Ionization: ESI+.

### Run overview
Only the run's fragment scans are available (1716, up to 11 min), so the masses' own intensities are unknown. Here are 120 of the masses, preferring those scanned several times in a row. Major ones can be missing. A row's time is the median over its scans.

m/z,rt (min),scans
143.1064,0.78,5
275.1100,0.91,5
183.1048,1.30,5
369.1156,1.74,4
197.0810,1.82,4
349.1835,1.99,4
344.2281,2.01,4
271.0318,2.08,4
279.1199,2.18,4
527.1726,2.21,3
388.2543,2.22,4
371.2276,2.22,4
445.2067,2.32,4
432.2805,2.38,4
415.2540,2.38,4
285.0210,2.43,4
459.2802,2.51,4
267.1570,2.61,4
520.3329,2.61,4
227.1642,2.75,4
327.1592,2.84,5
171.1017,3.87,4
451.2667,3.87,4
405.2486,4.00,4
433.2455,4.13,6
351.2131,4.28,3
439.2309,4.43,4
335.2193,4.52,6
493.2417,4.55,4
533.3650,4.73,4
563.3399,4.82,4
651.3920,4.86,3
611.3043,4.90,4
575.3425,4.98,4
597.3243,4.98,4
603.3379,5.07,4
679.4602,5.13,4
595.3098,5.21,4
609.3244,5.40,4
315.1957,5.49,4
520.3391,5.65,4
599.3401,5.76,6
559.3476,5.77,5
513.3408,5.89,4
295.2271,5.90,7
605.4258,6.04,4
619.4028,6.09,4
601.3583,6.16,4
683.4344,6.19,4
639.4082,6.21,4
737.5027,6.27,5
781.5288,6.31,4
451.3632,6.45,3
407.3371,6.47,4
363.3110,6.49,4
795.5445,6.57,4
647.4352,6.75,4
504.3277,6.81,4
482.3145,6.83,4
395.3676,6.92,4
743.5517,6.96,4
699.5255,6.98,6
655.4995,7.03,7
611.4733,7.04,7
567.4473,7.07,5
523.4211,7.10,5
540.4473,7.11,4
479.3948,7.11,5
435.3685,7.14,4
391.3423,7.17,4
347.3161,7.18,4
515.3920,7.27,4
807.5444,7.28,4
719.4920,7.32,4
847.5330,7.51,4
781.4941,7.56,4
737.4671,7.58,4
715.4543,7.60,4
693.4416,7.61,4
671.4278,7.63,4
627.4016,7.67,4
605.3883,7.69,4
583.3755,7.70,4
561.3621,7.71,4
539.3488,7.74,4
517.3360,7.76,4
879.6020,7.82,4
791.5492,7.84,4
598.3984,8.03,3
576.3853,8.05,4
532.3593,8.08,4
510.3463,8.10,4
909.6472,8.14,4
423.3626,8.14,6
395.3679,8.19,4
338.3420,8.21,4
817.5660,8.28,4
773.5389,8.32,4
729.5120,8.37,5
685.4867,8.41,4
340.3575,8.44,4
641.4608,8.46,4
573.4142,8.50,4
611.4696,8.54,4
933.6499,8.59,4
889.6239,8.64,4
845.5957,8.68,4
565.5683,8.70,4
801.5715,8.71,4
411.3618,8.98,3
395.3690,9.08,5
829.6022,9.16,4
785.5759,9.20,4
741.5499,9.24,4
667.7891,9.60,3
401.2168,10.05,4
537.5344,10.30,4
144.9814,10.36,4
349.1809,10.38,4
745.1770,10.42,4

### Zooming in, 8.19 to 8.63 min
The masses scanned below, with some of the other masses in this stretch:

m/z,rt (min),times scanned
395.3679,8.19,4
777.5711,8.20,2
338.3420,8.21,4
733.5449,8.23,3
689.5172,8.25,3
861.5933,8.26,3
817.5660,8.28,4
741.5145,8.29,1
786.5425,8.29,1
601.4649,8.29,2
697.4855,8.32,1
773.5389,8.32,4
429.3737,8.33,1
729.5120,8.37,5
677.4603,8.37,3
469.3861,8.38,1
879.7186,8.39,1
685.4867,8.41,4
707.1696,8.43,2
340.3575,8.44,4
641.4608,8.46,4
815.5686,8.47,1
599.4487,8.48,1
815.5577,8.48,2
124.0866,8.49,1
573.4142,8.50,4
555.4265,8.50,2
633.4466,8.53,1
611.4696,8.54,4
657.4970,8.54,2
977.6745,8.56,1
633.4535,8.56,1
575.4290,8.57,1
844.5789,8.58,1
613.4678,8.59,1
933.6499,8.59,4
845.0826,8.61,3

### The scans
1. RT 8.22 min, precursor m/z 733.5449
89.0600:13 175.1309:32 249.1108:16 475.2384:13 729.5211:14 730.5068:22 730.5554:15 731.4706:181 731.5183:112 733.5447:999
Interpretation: Tentative composition C38H78NaO11+. This ion alone may not settle the call.

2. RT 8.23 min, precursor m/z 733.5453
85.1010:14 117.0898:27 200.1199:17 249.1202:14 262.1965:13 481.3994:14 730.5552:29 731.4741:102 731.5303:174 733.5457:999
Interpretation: Tentative composition C38H78NaO11+. This ion alone may not settle the call.

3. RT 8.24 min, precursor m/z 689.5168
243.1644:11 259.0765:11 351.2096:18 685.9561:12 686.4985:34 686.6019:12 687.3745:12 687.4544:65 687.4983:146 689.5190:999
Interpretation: Tentative composition C36H74NaO10+. This ion alone may not settle the call.

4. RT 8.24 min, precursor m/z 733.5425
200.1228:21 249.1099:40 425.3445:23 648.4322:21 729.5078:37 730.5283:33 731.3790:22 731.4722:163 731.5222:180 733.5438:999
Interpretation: Tentative composition C38H78NaO11+. This ion alone may not settle the call.

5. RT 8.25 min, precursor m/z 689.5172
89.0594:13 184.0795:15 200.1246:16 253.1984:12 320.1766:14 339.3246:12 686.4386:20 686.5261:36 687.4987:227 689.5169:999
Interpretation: Tentative composition C36H74NaO10+. This ion alone may not settle the call.

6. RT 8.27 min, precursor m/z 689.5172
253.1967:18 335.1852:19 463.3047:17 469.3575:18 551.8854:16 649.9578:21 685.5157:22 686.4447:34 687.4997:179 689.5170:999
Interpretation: Tentative composition C36H74NaO10+. This ion alone may not settle the call.

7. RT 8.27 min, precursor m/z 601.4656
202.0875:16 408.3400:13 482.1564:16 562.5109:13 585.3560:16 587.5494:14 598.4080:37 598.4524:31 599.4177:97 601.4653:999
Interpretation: Tentative composition C32H66NaO8+. This ion alone may not settle the call.

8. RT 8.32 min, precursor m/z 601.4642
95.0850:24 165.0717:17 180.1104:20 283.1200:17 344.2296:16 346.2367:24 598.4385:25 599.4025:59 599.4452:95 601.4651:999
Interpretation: Tentative composition C32H66NaO8+. This ion alone may not settle the call.

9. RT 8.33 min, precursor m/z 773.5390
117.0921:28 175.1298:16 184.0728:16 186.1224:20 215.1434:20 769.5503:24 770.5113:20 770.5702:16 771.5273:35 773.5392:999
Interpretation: Not annotated.

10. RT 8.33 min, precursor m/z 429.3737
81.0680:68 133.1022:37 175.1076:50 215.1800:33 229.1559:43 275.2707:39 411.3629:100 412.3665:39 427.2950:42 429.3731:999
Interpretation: Tentative composition C29H49O2+.

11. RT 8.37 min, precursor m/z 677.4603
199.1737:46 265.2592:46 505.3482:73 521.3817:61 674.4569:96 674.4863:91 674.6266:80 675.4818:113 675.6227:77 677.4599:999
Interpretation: Tentative composition C37H66NaO9+.

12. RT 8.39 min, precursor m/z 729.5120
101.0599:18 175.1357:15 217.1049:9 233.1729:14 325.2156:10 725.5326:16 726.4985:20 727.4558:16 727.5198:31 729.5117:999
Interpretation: Fragments with one fitting formula: 101.0599 C5H9O2+.

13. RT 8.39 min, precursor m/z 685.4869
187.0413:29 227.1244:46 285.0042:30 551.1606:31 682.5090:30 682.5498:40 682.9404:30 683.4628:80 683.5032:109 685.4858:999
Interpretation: Tentative composition C38H69O10+. This scan alone may not settle the call.

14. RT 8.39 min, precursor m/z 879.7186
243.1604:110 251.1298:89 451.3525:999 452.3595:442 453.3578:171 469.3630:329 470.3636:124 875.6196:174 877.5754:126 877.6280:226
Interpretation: Tentative composition C58H96NaO4+. This scan alone may not settle the call.

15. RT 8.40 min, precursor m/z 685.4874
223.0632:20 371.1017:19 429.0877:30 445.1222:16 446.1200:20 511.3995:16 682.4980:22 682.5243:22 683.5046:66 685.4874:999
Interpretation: Tentative composition C38H69O10+. This scan alone may not settle the call.

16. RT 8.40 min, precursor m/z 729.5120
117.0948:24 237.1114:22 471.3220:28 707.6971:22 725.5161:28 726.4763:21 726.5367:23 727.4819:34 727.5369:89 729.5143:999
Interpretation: No annotation.

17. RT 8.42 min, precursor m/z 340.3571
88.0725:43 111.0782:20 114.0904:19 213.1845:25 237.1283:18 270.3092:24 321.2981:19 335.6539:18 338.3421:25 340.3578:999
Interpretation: The ion is C22H46NO+. This scan alone may not settle the call.

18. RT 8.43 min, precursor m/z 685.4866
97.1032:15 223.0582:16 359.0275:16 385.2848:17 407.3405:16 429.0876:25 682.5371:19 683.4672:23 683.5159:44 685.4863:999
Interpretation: Tentative composition C38H69O10+. This scan alone may not settle the call.

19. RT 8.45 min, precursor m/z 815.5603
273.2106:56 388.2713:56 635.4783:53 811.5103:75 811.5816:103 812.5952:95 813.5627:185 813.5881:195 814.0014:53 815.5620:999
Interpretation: Tentative composition C42H82NNaO10P+. What was isolated is the M+1 isotope of that ion.

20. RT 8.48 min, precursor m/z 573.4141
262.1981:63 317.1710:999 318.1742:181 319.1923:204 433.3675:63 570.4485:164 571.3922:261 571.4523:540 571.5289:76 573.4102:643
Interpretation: Tentative composition C33H58NaO6+. This scan alone may not settle the call.

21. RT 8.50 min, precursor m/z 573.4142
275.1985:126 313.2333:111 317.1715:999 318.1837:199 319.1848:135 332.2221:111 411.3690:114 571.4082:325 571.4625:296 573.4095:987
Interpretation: No confident match or formula.

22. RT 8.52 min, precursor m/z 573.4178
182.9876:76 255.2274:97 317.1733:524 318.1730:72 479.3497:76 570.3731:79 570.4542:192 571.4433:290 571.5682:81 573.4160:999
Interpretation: Tentative composition C35H57O6+. This scan alone may not settle the call.

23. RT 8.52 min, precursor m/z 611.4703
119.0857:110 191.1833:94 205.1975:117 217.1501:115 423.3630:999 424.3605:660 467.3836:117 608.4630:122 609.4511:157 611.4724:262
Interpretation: Tentative composition C39H63O5+. This scan alone may not settle the call.

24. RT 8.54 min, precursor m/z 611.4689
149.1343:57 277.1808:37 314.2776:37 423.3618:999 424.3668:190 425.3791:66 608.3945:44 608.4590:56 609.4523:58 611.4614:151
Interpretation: C39H63O5+; most likely C39H62O5 as [M+H]+. No structure assigned. This scan alone may not settle the call.

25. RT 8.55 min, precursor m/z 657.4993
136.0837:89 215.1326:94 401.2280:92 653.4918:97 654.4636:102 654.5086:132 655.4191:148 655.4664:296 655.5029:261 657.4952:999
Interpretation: Unknown.

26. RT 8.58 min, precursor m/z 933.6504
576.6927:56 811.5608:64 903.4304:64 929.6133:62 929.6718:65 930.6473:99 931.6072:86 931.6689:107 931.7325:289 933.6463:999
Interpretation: Tentative composition C48H94NaO15+. This ion alone may not settle the call.

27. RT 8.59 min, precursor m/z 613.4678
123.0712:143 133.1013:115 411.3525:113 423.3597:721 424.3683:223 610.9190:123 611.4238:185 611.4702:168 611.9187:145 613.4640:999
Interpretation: Fragments with one fitting formula: 133.1013 C10H13+.

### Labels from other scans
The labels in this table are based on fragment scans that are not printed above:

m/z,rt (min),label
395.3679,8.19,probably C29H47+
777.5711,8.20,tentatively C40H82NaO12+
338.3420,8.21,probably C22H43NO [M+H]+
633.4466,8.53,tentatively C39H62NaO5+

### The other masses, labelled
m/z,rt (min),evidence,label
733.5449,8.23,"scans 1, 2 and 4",tentatively C38H78NaO11+
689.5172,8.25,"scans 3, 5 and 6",tentatively C36H74NaO10+
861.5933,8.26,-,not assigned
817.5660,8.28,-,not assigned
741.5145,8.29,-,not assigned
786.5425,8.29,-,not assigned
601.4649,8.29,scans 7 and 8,tentatively C32H66NaO8+
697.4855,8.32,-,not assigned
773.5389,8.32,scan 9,not assigned
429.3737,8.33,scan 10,tentatively C29H49O2+
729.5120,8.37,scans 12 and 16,not assigned
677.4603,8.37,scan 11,tentatively C37H66NaO9+
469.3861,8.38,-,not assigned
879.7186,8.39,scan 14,tentatively C58H96NaO4+
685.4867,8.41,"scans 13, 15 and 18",tentatively C38H69O10+
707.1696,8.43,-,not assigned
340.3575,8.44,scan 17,probably C22H46NO+
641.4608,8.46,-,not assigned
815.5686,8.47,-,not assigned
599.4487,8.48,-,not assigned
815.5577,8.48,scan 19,perhaps an isotope peak of C42H82NNaO10P+
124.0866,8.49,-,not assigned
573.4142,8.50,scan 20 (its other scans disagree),tentatively C33H58NaO6+
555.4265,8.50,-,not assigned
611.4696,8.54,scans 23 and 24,probably C39H62O5 [M+H]+
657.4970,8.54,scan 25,not assigned
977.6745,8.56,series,"likely an ethoxylated polymer, one of a series with steps of C2H4O"
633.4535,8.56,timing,probably [M+Na]+ of the molecule that gives 611.4696 (C39H62O5)
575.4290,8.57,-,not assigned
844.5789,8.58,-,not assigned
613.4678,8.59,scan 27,not assigned
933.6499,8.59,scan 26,"tentatively C48H94NaO15+, in a PEG-type series, so probably a contaminant"
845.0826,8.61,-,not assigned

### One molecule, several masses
- At 8.54 min, 2 masses probably come from one molecule, C39H62O5: 611.4696 [M+H]+ and 633.4535 [M+Na]+.